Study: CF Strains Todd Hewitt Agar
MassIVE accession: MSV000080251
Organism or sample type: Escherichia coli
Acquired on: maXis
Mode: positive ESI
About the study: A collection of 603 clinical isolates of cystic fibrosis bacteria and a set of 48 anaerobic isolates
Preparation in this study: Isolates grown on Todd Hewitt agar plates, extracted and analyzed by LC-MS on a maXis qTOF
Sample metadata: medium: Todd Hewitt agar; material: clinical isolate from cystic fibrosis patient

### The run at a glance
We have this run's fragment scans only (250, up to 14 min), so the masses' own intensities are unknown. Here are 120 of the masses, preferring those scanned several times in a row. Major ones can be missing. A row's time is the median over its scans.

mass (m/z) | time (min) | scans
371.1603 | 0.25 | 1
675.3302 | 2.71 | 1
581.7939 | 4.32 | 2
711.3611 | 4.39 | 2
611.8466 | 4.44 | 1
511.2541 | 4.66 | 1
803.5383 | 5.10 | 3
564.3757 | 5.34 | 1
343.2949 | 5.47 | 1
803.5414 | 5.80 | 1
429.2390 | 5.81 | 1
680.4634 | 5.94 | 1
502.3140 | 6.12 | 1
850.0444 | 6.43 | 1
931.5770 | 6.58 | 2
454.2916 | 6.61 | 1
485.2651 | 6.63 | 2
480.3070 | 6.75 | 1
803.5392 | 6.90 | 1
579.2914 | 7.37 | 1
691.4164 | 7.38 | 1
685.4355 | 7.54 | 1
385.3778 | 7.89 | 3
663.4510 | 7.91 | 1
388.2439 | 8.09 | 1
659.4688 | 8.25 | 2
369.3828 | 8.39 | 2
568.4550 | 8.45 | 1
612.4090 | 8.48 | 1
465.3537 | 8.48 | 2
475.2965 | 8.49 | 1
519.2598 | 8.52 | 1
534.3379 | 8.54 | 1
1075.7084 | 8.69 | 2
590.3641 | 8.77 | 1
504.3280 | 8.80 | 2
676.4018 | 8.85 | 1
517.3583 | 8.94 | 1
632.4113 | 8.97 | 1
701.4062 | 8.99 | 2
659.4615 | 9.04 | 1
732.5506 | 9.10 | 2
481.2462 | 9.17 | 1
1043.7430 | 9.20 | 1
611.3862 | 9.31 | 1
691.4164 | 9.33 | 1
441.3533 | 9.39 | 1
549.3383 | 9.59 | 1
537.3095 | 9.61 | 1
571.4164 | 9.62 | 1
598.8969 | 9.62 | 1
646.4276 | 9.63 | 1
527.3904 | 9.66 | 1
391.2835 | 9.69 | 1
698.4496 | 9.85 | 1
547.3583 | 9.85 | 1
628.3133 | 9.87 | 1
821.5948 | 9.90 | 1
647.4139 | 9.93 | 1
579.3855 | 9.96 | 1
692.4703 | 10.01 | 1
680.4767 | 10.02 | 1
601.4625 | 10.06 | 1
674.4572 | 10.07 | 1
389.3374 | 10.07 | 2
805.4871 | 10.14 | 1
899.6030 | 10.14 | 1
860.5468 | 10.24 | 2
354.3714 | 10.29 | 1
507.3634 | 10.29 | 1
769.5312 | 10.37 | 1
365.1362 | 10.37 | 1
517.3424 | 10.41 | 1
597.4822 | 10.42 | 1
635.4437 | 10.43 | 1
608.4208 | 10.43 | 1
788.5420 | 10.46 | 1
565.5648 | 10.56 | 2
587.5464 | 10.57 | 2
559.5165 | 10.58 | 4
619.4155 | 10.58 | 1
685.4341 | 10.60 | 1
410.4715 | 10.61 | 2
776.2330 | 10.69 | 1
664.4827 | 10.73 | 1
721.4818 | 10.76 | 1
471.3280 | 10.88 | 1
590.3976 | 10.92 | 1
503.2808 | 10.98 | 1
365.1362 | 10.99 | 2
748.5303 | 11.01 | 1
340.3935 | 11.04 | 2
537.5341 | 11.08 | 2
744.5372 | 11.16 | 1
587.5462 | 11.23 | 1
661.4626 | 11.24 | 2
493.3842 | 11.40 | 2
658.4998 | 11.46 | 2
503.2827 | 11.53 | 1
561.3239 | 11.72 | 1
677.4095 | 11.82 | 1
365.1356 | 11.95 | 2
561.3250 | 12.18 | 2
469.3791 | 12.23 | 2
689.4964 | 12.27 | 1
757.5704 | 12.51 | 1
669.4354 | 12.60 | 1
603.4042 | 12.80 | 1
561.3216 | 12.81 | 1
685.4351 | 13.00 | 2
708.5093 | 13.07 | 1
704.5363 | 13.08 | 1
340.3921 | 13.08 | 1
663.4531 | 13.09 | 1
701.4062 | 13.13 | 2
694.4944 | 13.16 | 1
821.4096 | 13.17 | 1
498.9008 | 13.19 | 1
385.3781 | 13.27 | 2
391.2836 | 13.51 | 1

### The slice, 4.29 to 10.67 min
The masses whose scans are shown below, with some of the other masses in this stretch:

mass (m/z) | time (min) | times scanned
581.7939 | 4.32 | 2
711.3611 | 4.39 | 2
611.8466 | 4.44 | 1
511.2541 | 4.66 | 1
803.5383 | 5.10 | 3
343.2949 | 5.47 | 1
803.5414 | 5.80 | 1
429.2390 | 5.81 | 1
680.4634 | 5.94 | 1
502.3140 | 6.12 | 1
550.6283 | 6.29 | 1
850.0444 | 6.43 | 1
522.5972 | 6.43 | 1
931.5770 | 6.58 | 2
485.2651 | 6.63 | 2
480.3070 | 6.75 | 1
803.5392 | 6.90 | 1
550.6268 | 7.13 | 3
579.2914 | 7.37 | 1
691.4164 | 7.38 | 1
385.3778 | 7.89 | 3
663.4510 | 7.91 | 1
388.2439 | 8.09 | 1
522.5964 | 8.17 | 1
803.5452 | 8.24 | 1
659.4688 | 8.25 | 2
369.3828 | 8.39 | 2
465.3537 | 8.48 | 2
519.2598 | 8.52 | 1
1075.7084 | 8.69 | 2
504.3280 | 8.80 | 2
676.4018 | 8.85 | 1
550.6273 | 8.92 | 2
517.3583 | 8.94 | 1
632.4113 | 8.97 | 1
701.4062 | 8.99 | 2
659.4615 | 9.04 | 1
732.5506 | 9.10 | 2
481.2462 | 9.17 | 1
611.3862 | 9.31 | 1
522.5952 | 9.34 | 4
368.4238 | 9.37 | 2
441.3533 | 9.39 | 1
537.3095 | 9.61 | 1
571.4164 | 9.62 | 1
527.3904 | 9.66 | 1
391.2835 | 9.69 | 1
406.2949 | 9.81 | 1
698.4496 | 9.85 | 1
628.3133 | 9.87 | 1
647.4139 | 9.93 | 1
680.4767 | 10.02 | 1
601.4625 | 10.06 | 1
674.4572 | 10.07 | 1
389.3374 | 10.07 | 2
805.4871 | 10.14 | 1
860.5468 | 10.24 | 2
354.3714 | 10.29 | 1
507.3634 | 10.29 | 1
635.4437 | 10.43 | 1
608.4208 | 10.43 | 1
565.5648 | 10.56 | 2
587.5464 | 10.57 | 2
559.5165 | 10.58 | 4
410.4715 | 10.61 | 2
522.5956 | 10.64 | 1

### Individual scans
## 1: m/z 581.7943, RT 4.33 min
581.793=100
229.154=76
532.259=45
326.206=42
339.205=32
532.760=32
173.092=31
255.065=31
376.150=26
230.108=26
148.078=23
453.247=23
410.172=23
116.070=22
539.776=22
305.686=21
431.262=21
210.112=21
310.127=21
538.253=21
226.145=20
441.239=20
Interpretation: Small ions: 116.070 C5H10NO2+.

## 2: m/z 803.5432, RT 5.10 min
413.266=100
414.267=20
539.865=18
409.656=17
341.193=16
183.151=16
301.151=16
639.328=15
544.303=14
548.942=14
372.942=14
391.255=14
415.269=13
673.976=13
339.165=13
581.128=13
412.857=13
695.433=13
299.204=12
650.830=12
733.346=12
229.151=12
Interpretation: Ion formula probably C48H76NaO8+. Some main peaks are unassigned, so the spectrum may be mixed.

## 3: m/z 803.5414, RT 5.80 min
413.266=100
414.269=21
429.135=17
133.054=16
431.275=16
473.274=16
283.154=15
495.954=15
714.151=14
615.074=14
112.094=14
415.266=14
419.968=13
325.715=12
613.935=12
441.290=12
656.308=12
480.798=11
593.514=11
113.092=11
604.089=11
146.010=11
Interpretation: Ion formula probably C48H76NaO8+. Some main peaks are unassigned, so the spectrum may be mixed.

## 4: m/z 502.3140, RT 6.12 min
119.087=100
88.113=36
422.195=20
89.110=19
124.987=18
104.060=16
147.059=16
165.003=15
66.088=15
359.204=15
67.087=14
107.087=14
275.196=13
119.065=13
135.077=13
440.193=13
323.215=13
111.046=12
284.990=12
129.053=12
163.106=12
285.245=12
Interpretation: Assigned ions: 275.196 C16H28NaO2+, 135.077 C7H12NaO+, 129.053 C6H9O3+, 88.113 C5H14N+. Ion formula probably C27H45NNaO6+. Some main peaks are unassigned, so the spectrum may be mixed.

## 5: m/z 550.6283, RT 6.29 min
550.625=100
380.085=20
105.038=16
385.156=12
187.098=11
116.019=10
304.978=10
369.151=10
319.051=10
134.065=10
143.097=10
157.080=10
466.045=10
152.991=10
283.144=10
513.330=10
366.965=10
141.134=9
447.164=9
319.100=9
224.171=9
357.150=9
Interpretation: Ion formula probably C38H80N+.

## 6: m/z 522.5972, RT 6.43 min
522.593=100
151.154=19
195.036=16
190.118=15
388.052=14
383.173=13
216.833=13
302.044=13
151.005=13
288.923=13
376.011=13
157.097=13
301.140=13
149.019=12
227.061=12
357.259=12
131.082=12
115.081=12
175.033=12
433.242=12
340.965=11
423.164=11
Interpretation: Ion formula probably C36H76N+. Some main peaks are unassigned, so the spectrum may be mixed.

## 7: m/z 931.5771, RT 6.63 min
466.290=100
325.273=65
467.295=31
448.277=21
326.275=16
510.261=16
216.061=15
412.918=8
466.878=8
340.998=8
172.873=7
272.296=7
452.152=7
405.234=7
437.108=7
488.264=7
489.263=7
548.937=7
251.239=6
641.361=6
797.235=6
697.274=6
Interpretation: Ion formula probably C44H89N2O14P2+. This scan alone may not settle the call.

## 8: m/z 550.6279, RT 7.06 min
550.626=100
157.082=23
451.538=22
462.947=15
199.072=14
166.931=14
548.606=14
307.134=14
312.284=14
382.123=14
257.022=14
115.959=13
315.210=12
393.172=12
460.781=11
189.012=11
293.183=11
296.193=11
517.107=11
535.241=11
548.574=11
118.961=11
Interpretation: Ion formula probably C38H80N+. Some main peaks are unassigned, so the spectrum may be mixed.

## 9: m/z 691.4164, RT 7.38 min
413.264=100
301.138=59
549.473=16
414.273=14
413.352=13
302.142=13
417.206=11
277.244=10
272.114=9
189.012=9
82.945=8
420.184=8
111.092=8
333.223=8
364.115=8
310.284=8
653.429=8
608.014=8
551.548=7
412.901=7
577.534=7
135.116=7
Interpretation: Small ions: 135.116 C10H15+, 111.092 C6H11N2+.

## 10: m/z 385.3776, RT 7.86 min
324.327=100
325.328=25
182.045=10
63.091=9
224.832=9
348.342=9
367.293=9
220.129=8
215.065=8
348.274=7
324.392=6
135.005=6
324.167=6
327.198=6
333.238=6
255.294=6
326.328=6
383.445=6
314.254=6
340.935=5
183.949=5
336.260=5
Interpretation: Ion formula probably C23H49N2O2+. This scan alone may not settle the call.

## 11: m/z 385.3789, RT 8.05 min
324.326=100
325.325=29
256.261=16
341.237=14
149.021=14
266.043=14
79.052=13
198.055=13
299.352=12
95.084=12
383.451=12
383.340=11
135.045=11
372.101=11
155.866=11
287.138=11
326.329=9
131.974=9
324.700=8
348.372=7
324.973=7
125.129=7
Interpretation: Candidate ion formulas, none certain: C23H49N2O2+, score 0.17.

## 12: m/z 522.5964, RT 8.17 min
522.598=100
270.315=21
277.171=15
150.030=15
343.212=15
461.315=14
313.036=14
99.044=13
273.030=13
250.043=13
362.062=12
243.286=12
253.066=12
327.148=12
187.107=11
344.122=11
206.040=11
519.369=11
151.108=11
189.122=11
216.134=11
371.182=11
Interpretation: Ion formula probably C36H76N+. Some main peaks are unassigned, so the spectrum may be mixed.

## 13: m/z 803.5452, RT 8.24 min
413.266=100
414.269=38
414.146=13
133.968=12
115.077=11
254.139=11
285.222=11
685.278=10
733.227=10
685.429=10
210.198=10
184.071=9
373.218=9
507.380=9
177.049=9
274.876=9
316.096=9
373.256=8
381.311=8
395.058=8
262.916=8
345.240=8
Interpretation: Ion formula probably C48H76NaO8+.

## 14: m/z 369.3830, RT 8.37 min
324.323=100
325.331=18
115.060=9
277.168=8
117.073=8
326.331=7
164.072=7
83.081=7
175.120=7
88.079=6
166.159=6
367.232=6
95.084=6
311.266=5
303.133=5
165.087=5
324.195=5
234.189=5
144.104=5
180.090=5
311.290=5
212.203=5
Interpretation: Peaks explained: 324.323 C21H42NO+, 166.159 C11H20N+, 95.084 C7H11+. Ion C23H49N2O+, likely [M+H]+ of C23H48N2O; structure open.
Possible structures for C23H48N2O [M+H]+ (probability):
- Stearamidopropyl dimethylamine, CCCCCCCCCCCCCCCCCC(=O)NCCCN(C)C (0.32)
- N-[3-(dimethylamino)propyl]-16-methylheptadecanamide, CC(C)CCCCCCCCCCCCCCC(=O)NCCCN(C)C (0.11)
- N-[1-(dimethylamino)propan-2-yl]octadecanamide, CCCCCCCCCCCCCCCCCC(=O)NC(C)CN(C)C (0.03)
- N-[3-(ethylamino)propyl]octadecanamide, CCCCCCCCCCCCCCCCCC(=O)NCCCNCC (0.03)
- something else (0.51)

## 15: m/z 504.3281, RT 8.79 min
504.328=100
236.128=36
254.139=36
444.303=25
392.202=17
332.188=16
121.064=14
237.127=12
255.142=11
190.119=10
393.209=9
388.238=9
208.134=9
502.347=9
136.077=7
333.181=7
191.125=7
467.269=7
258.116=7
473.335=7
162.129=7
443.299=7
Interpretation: Neutral losses: C2H4O2 to 444.303.

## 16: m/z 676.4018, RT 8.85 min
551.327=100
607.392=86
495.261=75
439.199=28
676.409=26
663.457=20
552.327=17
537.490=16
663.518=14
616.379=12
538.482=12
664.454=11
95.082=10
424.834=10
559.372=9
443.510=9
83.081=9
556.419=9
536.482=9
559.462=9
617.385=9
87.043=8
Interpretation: Neutral losses: C2H4O2 to 616.379. Small ions: 87.043 C4H7O2+.

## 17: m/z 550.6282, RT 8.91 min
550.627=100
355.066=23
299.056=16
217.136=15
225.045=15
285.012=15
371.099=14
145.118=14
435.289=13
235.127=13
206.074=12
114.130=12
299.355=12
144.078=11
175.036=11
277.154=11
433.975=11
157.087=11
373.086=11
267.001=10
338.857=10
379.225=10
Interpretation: Ion formula probably C38H80N+. Some main peaks are unassigned, so the spectrum may be mixed.

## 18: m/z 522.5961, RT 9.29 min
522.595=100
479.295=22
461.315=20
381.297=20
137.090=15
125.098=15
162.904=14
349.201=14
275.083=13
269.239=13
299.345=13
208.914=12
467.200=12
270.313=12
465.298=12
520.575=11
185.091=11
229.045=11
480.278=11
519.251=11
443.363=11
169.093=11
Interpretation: Ion formula probably C36H76N+. Some main peaks are unassigned, so the spectrum may be mixed.

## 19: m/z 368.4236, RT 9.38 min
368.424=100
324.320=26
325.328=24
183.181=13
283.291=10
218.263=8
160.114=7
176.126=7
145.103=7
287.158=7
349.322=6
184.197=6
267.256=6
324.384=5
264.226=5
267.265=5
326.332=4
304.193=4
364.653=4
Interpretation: Ion formula probably C25H54N+. This scan alone may not settle the call.

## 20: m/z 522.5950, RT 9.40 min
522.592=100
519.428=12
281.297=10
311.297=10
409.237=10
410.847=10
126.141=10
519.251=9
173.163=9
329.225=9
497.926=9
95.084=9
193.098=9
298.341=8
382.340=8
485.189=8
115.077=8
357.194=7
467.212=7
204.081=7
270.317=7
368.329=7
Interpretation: Ion formula probably C36H76N+. This spectrum alone may not be enough to confirm it.

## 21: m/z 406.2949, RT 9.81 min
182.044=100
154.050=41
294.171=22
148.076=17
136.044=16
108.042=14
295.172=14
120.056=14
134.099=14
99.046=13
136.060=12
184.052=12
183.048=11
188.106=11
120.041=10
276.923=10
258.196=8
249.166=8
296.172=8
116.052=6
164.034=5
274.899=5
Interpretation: Assigned product ions: 294.171 C16H24NO4+, 182.044 C8H8NO4+, 154.050 C7H8NO3+, 148.076 C9H10NO+. Ion C24H40NO4+, likely [M+H]+ of C24H39NO4; structure open.
Possible structures for C24H39NO4 [M+H]+ (probability):
- bis(2-ethylhexyl) 2-aminobenzene-1,4-dicarboxylate, CCCCC(CC)COC(=O)c1ccc(C(=O)OCC(CC)CCCC)c(N)c1 (0.12)
- bis(2-ethylhexyl) 5-aminobenzene-1,3-dicarboxylate, CCCCC(CC)COC(=O)c1cc(N)cc(C(=O)OCC(CC)CCCC)c1 (0.04)
- dioctyl 5-aminobenzene-1,3-dicarboxylate, CCCCCCCCOC(=O)c1cc(N)cc(C(=O)OCCCCCCCC)c1 (0.03)
- something else (0.81)

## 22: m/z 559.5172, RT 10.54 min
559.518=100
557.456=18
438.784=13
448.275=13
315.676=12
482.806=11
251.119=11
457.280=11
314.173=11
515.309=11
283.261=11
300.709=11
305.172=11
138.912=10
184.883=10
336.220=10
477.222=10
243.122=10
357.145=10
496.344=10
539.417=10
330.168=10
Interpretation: Ion formula probably C34H68N2NaO2+. Another ion of the same compound would help confirm this.

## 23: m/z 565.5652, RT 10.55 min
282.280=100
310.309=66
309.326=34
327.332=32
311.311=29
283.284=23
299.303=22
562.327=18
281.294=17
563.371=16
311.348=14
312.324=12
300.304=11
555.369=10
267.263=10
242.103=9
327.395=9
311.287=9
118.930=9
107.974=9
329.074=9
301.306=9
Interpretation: Peaks explained: 310.309 C20H40NO+, 309.326 C20H41N2+, 299.303 C18H39N2O+, 282.280 C18H36NO+. Ion formula probably C36H73N2O2+.
Possible structures for C36H72N2O2 [M+H]+ (probability):
- N-[2-(hexadecanoylamino)ethyl]octadecanamide, CCCCCCCCCCCCCCCCCC(=O)NCCNC(=O)CCCCCCCCCCCCCCC (0.29)
- N-[4-(hexadecanoylamino)butyl]hexadecanamide, CCCCCCCCCCCCCCCC(=O)NCCCCNC(=O)CCCCCCCCCCCCCCC (0.07)
- something else (0.64)

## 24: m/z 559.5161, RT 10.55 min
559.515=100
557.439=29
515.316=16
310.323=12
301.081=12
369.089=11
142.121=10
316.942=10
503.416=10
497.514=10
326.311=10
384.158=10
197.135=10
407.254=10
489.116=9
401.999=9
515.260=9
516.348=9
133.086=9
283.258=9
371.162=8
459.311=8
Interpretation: Ion formula probably C34H68N2NaO2+. Another ion of the same compound would help confirm this.

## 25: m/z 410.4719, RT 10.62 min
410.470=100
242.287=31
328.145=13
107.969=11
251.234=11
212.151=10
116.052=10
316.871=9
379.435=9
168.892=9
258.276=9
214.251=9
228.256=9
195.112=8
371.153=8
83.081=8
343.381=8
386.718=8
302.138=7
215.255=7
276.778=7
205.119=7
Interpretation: Ion formula probably C28H60N+.

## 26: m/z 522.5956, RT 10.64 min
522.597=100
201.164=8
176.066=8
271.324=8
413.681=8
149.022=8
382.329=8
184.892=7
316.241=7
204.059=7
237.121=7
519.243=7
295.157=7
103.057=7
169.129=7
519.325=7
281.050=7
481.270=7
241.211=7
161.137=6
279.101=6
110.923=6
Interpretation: Ion formula probably C36H76N+.

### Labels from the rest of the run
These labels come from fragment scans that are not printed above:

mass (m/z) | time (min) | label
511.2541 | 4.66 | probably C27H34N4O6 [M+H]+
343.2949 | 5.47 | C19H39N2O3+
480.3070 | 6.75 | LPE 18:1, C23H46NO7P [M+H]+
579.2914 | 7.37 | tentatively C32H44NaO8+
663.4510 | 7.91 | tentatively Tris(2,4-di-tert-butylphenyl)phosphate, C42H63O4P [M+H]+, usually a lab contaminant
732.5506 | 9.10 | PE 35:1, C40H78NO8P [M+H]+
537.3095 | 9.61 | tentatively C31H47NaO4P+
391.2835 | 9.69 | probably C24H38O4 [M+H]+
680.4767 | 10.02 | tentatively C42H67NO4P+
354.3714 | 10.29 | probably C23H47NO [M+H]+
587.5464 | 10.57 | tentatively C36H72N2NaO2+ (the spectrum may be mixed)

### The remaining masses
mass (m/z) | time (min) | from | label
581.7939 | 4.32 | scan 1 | unlabelled
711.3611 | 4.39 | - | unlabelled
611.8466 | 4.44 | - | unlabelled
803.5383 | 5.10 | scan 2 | tentatively C48H76NaO8+ (the spectrum may be mixed)
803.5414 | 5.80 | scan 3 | tentatively C48H76NaO8+ (the spectrum may be mixed)
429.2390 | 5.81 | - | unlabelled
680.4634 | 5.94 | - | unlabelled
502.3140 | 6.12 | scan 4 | tentatively C27H45NNaO6+ (the spectrum may be mixed)
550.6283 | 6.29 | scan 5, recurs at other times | tentatively C38H80N+ (perhaps background, or a peak's tail)
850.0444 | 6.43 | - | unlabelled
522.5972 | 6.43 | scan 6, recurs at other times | tentatively C36H76N+ (the spectrum may be mixed) (perhaps background, or a peak's tail)
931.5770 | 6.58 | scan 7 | tentatively C44H89N2O14P2+
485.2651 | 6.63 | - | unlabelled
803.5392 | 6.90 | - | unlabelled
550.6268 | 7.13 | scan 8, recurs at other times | tentatively C38H80N+ (the spectrum may be mixed) (perhaps background, or a peak's tail)
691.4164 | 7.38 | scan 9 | unlabelled
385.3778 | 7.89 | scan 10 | tentatively C23H49N2O2+
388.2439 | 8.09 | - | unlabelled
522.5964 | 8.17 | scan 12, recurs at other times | tentatively C36H76N+ (the spectrum may be mixed) (perhaps background, or a peak's tail)
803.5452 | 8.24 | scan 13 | tentatively C48H76NaO8+
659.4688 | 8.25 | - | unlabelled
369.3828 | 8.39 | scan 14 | probably C23H48N2O [M+H]+
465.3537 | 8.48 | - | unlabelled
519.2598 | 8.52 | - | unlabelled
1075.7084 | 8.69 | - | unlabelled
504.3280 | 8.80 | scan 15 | unlabelled
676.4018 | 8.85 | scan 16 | unlabelled
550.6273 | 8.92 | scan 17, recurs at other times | tentatively C38H80N+ (the spectrum may be mixed) (perhaps background, or a peak's tail)
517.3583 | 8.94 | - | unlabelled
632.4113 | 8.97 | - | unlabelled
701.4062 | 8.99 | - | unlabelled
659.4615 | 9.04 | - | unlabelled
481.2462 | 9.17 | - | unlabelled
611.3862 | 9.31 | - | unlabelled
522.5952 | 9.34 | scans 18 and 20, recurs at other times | tentatively C36H76N+ (the spectrum may be mixed) (perhaps background, or a peak's tail)
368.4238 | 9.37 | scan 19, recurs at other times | tentatively C25H54N+ (perhaps background, or a peak's tail)
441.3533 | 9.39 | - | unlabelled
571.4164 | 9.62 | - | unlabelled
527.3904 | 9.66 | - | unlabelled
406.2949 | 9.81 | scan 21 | probably C24H39NO4 [M+H]+
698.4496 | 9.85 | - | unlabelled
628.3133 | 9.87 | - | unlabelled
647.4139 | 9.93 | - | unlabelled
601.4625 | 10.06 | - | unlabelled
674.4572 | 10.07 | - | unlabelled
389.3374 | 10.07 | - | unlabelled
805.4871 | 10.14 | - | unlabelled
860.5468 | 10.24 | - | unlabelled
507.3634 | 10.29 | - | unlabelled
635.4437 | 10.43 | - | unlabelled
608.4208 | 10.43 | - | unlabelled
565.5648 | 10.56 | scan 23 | tentatively C36H73N2O2+
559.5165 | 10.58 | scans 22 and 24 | tentatively C34H68N2NaO2+
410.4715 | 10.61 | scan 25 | tentatively C28H60N+
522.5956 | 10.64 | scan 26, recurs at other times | tentatively C36H76N+ (perhaps background, or a peak's tail)